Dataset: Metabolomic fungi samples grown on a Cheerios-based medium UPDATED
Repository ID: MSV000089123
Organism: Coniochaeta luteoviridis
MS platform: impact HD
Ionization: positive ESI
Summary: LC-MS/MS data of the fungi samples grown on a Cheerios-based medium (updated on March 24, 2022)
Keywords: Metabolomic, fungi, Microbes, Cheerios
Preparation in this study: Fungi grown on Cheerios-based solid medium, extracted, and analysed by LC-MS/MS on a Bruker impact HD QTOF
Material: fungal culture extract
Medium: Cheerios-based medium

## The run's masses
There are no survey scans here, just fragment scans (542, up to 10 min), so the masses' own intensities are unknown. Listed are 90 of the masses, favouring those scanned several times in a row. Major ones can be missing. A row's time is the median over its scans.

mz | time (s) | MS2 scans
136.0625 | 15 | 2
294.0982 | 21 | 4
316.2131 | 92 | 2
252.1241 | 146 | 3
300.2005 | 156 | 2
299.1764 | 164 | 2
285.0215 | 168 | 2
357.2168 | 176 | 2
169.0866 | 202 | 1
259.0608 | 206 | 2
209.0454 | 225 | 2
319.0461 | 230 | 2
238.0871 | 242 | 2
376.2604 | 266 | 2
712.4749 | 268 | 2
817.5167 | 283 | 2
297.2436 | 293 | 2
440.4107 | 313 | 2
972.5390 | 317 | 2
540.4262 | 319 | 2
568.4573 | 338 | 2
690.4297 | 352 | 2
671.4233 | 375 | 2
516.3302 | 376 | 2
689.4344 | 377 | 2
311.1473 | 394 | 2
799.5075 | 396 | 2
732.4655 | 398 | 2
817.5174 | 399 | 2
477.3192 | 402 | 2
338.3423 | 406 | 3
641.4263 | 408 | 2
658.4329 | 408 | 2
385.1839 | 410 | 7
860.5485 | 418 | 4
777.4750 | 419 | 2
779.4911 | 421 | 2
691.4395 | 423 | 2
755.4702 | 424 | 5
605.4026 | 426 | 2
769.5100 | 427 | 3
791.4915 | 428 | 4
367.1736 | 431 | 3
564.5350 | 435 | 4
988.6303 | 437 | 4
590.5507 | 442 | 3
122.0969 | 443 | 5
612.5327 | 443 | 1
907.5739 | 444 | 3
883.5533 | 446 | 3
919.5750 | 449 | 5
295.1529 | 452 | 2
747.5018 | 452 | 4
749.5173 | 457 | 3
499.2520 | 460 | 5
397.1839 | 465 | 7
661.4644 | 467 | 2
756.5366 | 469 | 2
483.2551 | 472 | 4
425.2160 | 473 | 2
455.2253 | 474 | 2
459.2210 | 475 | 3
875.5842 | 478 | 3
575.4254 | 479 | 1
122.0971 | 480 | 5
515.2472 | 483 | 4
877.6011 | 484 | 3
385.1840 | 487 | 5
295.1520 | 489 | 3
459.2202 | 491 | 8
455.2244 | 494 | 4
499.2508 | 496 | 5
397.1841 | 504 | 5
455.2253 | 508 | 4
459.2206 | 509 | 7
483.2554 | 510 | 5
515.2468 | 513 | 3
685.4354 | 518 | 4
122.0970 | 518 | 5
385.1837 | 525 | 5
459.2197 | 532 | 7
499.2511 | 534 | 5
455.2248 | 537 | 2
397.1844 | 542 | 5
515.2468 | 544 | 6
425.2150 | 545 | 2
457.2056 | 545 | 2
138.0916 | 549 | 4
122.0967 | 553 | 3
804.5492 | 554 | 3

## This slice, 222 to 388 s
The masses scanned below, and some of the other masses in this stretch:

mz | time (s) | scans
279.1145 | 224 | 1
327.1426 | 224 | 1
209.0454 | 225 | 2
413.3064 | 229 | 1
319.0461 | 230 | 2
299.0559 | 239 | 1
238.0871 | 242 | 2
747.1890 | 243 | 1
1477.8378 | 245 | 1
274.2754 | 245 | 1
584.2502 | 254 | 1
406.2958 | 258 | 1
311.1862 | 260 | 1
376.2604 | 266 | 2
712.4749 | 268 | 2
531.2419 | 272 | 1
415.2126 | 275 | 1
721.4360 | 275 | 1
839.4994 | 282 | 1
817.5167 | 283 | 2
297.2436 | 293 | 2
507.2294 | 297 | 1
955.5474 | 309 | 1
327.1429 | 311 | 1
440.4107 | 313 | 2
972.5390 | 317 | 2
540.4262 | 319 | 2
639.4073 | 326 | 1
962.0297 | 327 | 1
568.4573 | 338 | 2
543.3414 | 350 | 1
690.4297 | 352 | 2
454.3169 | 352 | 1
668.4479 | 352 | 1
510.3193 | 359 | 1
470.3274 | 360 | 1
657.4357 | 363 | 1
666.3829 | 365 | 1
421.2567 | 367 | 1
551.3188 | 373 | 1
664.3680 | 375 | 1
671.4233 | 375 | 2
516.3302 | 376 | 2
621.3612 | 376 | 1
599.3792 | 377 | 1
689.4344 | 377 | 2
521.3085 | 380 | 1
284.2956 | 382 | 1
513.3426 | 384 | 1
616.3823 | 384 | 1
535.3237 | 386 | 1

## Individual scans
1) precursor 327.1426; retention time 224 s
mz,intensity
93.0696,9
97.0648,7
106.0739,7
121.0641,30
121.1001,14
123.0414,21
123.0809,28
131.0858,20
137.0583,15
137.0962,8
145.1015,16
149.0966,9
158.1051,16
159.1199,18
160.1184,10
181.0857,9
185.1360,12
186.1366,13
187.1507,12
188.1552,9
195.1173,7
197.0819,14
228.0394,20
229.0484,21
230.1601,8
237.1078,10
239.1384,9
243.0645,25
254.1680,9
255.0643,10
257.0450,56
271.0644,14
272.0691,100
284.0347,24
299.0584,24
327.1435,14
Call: Tentative composition C14H24NaO7+. This spectrum alone may not be enough to confirm it.

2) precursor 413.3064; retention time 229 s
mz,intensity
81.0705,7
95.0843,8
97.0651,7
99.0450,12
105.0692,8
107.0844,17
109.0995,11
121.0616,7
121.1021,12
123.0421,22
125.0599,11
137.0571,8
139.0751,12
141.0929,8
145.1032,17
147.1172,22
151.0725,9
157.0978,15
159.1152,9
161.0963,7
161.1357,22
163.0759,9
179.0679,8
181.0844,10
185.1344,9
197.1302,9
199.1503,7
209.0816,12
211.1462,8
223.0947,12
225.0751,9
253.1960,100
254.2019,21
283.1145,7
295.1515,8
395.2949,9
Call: Tentative composition C27H41O3+. Possibly formed in the source.
Fragment ions:
  81.0705 C6H9+
  97.0651 C6H9O+
  99.0450 C5H7O2+
  105.0692 C8H9+
  121.1021 C9H13+
  125.0599 C7H9O2+
  139.0751 C8H11O2+
  147.1172 C11H15+
  161.0963 C11H13O+
  163.0759 C10H11O2+
  185.1344 C14H17+
  199.1503 C15H19+
  253.1960 C19H25+
  395.2949 C27H39O2+

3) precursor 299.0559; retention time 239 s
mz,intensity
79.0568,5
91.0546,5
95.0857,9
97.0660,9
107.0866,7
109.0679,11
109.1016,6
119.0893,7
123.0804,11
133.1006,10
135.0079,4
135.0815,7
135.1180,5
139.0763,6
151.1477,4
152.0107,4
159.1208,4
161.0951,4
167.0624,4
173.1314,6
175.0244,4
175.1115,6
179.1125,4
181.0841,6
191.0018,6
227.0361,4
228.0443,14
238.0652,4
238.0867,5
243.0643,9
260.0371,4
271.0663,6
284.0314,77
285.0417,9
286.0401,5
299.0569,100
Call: Tentative composition C16H11O6+.
Fragment ions:
  227.0361 C13H7O4+
  228.0443 C13H8O4+•
  284.0314 C15H8O6+•
  285.0417 C15H9O6+
  299.0569 C16H11O6+ (precursor)
Possible structures for C16H10O6 [M+H]+ (probability):
  3'-Methoxycoumestrol, COc1cc2c(cc1O)oc1c3ccc(O)cc3oc(=O)c21: 0.22
  Isotrifoliol, COc1cc(O)cc2oc(=O)c3c4ccc(O)cc4oc3c12: 0.05
  2,7-dihydroxy-3-methoxy-[1]benzofuro[2,3-b]chromen-11-one, COc1cc2oc3oc4c(O)cccc4c3c(=O)c2cc1O: 0.03
  something else: 0.70

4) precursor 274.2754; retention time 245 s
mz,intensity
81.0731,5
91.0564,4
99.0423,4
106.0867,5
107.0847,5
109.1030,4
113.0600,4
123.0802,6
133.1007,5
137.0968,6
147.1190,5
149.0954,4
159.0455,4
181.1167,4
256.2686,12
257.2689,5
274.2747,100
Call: Composition C16H36NO2+; not identified further. This scan alone may not settle the call.

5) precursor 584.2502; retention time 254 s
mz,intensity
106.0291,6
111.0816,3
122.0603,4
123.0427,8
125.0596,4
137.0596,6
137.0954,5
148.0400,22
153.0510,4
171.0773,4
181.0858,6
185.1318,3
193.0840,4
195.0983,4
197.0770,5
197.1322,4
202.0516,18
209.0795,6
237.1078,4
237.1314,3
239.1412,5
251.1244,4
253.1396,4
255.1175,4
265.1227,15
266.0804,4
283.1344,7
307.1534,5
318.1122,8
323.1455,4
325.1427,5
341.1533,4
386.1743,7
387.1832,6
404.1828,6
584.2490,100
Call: [M+H]+ of C31H37NO10, probably Pyripyropene A, CC(=O)OCC1(C)C(OC(C)=O)CCC2(C)C1CC(OC(C)=O)C1(C)Oc3cc(-c4cccnc4)oc(=O)c3C(O)C21. Class: Steroids and steroid derivatives.
Fragment ions:
  106.0291 C6H4NO+
  111.0816 C7H11O+
  122.0603 C7H8NO+
  125.0596 C7H9O2+
  148.0400 C8H6NO2+
  181.0858 C10H13O3+
  197.1322 C15H17+
  202.0516 C11H8NO3+
  255.1175 C20H15+
  265.1227 C18H17O2+
  283.1344 C18H19O3+
  307.1534 C17H23O5+
  318.1122 C20H16NO3+
  325.1427 C20H21O4+
  341.1533 C24H21O2+
  387.1832 C22H27O6+
  404.1828 C22H28O7+•
  584.2490 C31H38NO10+ (precursor)
Possible structures for C31H37NO10 [M+H]+ (probability):
  Pyripyropene A, CC(=O)OCC1(C)C(OC(C)=O)CCC2(C)C1CC(OC(C)=O)C1(C)Oc3cc(-c4cccnc4)oc(=O)c3C(O)C21: 0.80
  CC(=O)OCC1(C)C(OC(C)=O)CCC2(C)C1CC(OC(C)=O)C1(C)Oc3cc(-c4ccncc4)oc(=O)c3C(O)C21: 0.08
  CC(=O)OCC1(C)C(OC(C)=O)CCC2(C)C1CC(OC(C)=O)C1(C)Oc3cc(-c4ccccn4)oc(=O)c3C(O)C21: 0.04
  something else: 0.08

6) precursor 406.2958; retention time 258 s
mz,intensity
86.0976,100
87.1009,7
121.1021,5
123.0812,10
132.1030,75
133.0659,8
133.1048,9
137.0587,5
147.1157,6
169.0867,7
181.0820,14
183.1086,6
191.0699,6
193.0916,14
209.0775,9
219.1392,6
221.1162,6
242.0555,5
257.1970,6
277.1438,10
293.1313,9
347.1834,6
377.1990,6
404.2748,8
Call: Tentative composition C24H40NO4+.
Fragment ions:
  86.0976 C5H12N+
  121.1021 C9H13+
  123.0812 C8H11O+
  132.1030 C6H14NO2+
  133.0659 C9H9O+
  169.0867 C9H13O3+
  191.0699 C11H11O3+
  219.1392 C14H19O2+
  277.1438 C16H21O4+

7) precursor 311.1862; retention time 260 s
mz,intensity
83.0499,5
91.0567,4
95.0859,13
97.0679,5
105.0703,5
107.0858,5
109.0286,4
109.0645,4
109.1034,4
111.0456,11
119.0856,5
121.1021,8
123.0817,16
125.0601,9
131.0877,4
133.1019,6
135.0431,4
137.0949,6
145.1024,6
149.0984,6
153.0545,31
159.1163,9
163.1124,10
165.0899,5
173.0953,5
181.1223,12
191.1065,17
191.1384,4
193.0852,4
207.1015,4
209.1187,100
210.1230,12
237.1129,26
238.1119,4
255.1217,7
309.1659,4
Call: Likely formula C17H26O5 ([M+H]+, ion C17H27O5+).
Fragment ions:
  83.0499 C5H7O+
  95.0859 C7H11+
  105.0703 C8H9+
  107.0858 C8H11+
  109.0645 C7H9O+
  111.0456 C6H7O2+
  119.0856 C9H11+
  121.1021 C9H13+
  123.0817 C8H11O+
  125.0601 C7H9O2+
  133.1019 C10H13+
  145.1024 C11H13+
  153.0545 C8H9O3+
  159.1163 C12H15+
  163.1124 C11H15O+
  181.1223 C11H17O2+
  191.1065 C12H15O2+
  209.1187 C12H17O3+

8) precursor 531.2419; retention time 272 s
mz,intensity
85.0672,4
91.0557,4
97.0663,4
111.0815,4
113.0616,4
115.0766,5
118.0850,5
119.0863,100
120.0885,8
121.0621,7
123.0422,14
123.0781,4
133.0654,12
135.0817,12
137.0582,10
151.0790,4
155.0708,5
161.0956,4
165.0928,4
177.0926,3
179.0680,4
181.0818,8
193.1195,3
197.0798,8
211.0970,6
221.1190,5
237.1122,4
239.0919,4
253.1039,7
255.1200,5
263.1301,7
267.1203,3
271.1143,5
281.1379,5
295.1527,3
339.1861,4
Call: Small ions: 135.0817 C9H11O+, 119.0863 C9H11+, 115.0766 C6H11O2+.

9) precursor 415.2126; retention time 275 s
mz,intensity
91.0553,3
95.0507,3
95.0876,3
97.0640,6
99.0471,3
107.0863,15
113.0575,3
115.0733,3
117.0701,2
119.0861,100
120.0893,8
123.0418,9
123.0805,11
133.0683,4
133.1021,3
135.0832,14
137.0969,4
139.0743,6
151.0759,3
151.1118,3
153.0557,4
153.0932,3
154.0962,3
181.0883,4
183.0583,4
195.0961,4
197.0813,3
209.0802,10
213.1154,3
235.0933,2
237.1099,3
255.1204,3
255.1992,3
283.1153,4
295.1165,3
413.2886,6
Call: Tentative composition C24H31O6+. This scan alone may not settle the call.
Fragment ions:
  97.0640 C6H9O+
  107.0863 C8H11+
  119.0861 C9H11+
  123.0805 C8H11O+
  137.0969 C9H13O+
  153.0557 C8H9O3+

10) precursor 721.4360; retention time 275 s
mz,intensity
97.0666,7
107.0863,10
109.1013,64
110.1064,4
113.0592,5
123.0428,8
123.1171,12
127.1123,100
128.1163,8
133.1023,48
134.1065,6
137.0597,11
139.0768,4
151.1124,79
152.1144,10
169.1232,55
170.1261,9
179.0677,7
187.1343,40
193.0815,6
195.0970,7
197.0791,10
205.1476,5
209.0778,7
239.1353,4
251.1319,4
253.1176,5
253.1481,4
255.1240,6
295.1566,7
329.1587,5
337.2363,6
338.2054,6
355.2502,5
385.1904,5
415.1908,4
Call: Likely formula C36H64O14 ([M+H]+, ion C36H65O14+). Class: Fatty Acyls.
Fragment ions:
  107.0863 C8H11+
  109.1013 C8H13+
  113.0592 C6H9O2+
  123.1171 C9H15+
  127.1123 C8H15O+
  133.1023 C10H13+
  151.1124 C10H15O+
  169.1232 C10H17O2+
  187.1343 C10H19O3+
  255.1240 C13H19O5+
  295.1566 C16H23O5+
  329.1587 C16H25O7+
  337.2363 C20H33O4+
  355.2502 C20H35O5+
  385.1904 C19H29O8+

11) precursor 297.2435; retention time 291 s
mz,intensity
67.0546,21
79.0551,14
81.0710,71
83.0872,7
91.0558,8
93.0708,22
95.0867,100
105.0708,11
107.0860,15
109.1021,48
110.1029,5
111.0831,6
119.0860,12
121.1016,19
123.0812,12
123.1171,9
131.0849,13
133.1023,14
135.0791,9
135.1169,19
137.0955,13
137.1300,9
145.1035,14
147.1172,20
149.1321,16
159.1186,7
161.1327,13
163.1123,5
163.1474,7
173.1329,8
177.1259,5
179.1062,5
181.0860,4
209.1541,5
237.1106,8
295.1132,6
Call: A weak lead: FA 18:2;O, C18H32O3, [M+H]+.
Fragment ions:
  67.0546 C5H7+
  79.0551 C6H7+
  81.0710 C6H9+
  91.0558 C7H7+
  93.0708 C7H9+
  95.0867 C7H11+
  105.0708 C8H9+
  107.0860 C8H11+
  109.1021 C8H13+
  119.0860 C9H11+
  121.1016 C9H13+
  123.0812 C8H11O+
  123.1171 C9H15+
  131.0849 C10H11+
  133.1023 C10H13+
  135.1169 C10H15+
  137.0955 C9H13O+
  147.1172 C11H15+
  149.1321 C11H17+
  159.1186 C12H15+
  161.1327 C12H17+
  163.1123 C11H15O+
  209.1541 C13H21O2+

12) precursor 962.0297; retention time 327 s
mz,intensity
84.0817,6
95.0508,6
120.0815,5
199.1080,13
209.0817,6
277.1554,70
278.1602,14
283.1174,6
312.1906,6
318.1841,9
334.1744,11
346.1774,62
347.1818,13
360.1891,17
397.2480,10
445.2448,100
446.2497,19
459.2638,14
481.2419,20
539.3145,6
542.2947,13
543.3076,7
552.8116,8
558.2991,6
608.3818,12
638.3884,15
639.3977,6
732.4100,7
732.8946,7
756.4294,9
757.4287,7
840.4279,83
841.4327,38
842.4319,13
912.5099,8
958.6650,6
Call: Small ions: 120.0815 C8H10N+, 84.0817 C5H10N+.

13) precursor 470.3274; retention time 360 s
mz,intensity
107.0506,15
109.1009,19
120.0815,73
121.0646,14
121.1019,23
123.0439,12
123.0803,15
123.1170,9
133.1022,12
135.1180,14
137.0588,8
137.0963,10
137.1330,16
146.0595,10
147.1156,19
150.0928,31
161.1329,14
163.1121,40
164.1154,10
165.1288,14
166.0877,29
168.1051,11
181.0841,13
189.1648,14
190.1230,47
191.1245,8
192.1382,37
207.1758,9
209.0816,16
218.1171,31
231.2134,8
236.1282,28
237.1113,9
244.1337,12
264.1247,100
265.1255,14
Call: Likely formula C29H43NO4 ([M+H]+, ion C29H44NO4+).
Fragment ions:
  107.0506 C7H7O+
  109.1009 C8H13+
  120.0815 C8H10N+
  121.0646 C8H9O+
  121.1019 C9H13+
  123.0803 C8H11O+
  123.1170 C9H15+
  133.1022 C10H13+
  135.1180 C10H15+
  137.0963 C9H13O+
  137.1330 C10H17+
  146.0595 C9H8NO+
  150.0928 C9H12NO+
  161.1329 C12H17+
  163.1121 C11H15O+
  165.1288 C11H17O+
  166.0877 C9H12NO2+
  189.1648 C14H21+
  190.1230 C12H16NO+
  192.1382 C12H18NO+
  207.1758 C14H23O+
  218.1171 C13H16NO2+
  231.2134 C17H27+
  236.1282 C13H18NO3+
  244.1337 C15H18NO2+
  264.1247 C14H18NO4+
Possible structures for C29H43NO4 [M+H]+ (probability):
  CCC(C)C1OC(=O)C(Cc2ccccc2)NC(=O)C(C)CC(C)=CC(C)C(O)C(C)=CC1C: 0.15
  something else: 0.85

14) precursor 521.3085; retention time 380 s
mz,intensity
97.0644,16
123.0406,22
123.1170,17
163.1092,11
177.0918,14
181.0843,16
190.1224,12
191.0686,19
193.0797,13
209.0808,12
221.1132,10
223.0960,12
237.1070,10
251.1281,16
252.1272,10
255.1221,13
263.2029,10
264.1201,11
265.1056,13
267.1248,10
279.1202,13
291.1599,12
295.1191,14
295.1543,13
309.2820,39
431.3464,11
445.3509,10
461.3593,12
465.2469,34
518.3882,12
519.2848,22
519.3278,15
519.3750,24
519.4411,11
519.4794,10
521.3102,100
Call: Likely formula C27H46O8 ([M+Na]+, ion C27H46NaO8+). This scan alone may not settle the call.
Fragment ions:
  97.0644 C6H9O+
  123.1170 C9H15+
  163.1092 C9H16NaO+
  177.0918 C11H13O2+
  181.0843 C8H14NaO3+
  191.0686 C9H12NaO3+
  263.2029 C17H27O2+
  265.1056 C12H18NaO5+
  267.1248 C14H19O5+
  295.1191 C15H19O6+
  309.2820 C20H37O2+
  465.2469 C23H38NaO8+
  521.3102 C27H46NaO8+ (precursor)

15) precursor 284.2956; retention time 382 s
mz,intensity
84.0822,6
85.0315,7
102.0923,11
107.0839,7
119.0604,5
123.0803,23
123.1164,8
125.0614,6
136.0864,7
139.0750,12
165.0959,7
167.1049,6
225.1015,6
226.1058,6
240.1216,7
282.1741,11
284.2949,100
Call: Likely formula C18H37NO ([M+H]+, ion C18H38NO+).

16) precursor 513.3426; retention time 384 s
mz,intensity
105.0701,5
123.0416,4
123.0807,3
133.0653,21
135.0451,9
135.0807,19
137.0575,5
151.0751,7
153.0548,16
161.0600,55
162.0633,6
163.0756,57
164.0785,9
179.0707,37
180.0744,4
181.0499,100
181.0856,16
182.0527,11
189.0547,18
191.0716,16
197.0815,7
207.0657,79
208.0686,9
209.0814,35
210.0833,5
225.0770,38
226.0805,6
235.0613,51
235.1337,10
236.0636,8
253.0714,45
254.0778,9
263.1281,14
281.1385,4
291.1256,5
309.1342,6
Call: Likely formula C28H48O8 ([M+H]+, ion C28H49O8+).
Fragment ions:
  105.0701 C8H9+
  133.0653 C9H9O+
  135.0451 C8H7O2+
  135.0807 C9H11O+
  151.0751 C9H11O2+
  153.0548 C8H9O3+
  161.0600 C10H9O2+
  163.0756 C10H11O2+
  179.0707 C10H11O3+
  181.0499 C9H9O4+
  181.0856 C10H13O3+
  189.0547 C11H9O3+
  191.0716 C11H11O3+
  207.0657 C11H11O4+
  225.0770 C11H13O5+
  235.0613 C12H11O5+
  235.1337 C14H19O3+
  253.0714 C12H13O6+
  263.1281 C15H19O4+

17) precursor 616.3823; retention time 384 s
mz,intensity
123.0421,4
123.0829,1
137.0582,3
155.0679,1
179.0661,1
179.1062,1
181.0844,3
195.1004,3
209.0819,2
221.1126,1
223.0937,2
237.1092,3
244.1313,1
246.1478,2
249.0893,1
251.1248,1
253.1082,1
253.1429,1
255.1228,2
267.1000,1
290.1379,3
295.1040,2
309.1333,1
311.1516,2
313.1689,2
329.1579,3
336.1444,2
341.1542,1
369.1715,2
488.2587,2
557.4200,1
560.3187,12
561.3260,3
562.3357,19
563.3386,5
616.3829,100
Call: Mass differences fit C4H8 to 560.3187. Candidate ion formulas, none certain: C33H55NNaO8+, score 0.14.

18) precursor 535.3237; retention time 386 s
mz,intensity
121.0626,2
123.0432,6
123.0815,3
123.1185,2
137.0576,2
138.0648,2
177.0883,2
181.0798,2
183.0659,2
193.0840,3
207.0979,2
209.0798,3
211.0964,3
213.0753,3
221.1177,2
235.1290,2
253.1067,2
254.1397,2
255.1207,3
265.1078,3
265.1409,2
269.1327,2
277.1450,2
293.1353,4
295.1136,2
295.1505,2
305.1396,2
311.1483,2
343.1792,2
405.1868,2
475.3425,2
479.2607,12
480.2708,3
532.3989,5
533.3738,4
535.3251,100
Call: Elutes with scan 16, and the two masses fit one molecule, C28H48O8, as [M+H]+ there and [M+Na]+ here. So this ion is probably C28H48NaO8+.
Fragment ions:
  121.0626 C6H10NaO+
  123.0815 C8H11O+
  123.1185 C9H15+
  177.0883 C9H14NaO2+
  183.0659 C9H11O4+
  193.0840 C9H14NaO3+
  221.1177 C13H17O3+
  255.1207 C11H20NaO5+
  265.1409 C13H22NaO4+
  277.1450 C16H21O4+
  305.1396 C15H22NaO5+
  343.1792 C17H27O7+
  479.2607 C24H40NaO8+
  480.2708 C24H41NaO8+•
  535.3251 C28H48NaO8+ (precursor)

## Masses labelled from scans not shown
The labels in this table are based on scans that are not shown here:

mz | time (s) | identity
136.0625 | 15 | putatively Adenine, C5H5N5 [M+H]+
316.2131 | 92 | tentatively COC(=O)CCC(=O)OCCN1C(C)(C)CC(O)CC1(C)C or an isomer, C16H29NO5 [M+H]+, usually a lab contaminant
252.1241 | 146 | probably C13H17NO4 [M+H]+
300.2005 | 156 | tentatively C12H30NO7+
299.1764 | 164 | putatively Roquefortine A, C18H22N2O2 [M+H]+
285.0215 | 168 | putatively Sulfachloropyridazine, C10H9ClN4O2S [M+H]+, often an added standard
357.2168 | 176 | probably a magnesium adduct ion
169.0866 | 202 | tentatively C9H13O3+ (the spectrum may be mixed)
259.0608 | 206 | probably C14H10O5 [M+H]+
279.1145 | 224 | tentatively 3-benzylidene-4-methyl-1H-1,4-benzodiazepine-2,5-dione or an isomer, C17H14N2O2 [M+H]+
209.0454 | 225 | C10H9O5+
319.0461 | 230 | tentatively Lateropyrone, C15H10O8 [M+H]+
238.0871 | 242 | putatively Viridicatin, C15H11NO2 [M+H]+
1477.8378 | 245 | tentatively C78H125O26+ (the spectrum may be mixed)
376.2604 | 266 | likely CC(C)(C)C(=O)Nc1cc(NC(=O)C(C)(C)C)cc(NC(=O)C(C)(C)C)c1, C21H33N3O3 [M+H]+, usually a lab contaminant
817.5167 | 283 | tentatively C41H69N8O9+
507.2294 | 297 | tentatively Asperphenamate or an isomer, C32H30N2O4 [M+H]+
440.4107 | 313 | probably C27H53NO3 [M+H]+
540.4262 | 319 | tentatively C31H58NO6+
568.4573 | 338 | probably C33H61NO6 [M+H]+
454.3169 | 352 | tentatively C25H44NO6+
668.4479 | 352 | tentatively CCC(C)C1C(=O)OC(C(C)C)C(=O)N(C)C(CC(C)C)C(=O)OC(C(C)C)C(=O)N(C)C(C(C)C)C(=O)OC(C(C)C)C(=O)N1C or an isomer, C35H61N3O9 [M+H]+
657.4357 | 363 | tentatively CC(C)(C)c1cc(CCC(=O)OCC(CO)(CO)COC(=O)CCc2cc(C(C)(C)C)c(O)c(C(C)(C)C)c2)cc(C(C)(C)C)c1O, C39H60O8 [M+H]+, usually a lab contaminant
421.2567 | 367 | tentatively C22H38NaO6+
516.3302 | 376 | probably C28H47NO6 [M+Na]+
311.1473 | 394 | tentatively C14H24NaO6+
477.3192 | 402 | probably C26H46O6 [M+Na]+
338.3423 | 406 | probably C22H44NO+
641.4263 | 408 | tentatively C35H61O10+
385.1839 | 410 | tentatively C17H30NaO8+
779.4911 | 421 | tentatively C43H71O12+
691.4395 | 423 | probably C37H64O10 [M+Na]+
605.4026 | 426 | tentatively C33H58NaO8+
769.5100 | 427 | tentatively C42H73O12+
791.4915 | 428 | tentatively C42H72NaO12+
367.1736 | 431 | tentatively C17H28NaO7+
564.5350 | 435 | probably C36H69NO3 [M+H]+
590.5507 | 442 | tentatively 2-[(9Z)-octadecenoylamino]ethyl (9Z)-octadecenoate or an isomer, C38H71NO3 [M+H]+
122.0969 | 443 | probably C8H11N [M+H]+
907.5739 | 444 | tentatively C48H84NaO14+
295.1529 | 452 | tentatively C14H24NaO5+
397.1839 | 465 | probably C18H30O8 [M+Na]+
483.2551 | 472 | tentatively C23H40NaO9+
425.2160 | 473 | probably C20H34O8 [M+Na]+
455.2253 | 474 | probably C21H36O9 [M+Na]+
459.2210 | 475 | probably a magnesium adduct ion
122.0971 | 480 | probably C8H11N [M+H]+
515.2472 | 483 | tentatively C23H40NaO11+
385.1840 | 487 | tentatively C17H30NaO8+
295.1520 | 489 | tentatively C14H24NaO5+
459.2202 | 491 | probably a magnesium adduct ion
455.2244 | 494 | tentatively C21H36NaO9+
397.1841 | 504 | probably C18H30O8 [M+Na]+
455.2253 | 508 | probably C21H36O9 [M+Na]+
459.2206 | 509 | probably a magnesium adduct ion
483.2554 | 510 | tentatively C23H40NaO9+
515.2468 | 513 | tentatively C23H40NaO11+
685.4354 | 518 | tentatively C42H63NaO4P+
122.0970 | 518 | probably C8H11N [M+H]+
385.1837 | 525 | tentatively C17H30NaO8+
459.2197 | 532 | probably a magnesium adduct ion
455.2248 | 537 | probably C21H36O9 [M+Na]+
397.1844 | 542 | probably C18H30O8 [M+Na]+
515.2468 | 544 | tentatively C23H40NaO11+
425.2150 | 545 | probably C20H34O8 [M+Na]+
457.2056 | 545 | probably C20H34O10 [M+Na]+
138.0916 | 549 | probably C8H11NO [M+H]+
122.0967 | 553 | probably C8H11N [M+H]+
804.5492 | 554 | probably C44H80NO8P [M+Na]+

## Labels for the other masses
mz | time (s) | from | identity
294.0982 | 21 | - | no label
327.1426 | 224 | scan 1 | tentatively C14H24NaO7+
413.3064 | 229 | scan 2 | tentatively C27H41O3+
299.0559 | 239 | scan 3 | tentatively C16H11O6+
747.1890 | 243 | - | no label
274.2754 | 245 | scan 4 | probably C16H36NO2+
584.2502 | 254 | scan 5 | likely Pyripyropene A, C31H37NO10 [M+H]+
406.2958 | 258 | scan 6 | tentatively C24H40NO4+
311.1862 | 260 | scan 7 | probably C17H26O5 [M+H]+
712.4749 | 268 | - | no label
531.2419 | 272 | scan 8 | no label
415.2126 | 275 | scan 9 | tentatively C24H31O6+
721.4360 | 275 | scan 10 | probably C36H64O14 [M+H]+
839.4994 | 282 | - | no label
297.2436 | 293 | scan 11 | tentatively FA 18:2;O, C18H32O3 [M+H]+
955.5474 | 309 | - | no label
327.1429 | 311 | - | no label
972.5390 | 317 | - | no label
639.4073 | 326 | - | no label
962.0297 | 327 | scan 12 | no label
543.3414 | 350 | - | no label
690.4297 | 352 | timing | probably [M+Na]+ of the molecule that gives 668.4479 (C35H61N3O9)
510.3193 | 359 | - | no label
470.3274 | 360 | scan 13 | probably C29H43NO4 [M+H]+
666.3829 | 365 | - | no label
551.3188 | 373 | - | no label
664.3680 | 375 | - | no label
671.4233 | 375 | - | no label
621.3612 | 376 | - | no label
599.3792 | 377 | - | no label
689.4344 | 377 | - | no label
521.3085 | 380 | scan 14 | probably C27H46O8 [M+Na]+
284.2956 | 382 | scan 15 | probably C18H37NO [M+H]+
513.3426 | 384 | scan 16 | probably C28H48O8 [M+H]+
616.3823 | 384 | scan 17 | no label
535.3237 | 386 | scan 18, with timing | probably [M+Na]+ of the molecule that gives 513.3426 (C28H48O8)
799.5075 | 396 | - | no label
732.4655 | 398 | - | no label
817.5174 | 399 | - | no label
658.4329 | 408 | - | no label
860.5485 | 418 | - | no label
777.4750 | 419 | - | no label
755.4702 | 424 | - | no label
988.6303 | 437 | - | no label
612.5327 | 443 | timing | probably [M+Na]+ of the molecule that gives 590.5507 (C38H71NO3)
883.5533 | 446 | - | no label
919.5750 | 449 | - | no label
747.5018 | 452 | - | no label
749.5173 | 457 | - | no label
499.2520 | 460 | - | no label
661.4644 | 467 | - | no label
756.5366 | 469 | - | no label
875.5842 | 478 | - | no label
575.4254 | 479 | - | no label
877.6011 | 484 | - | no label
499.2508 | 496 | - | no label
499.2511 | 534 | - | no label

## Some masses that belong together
- At 352 s, 2 masses probably come from one molecule, tentatively CCC(C)C1C(=O)OC(C(C)C)C(=O)N(C)C(CC(C)C)C(=O)OC(C(C)C)C(=O)N(C)C(C(C)C)C(=O)OC(C(C)C)C(=O)N1C or an isomer (C35H61N3O9): 668.4479 [M+H]+ and 690.4297 [M+Na]+.
- At 384 s, 2 masses probably come from one molecule, C28H48O8: 513.3426 [M+H]+ and 535.3237 [M+Na]+.
- At 442 s, 2 masses probably come from one molecule, tentatively 2-[(9Z)-octadecenoylamino]ethyl (9Z)-octadecenoate or an isomer (C38H71NO3): 590.5507 [M+H]+ and 612.5327 [M+Na]+.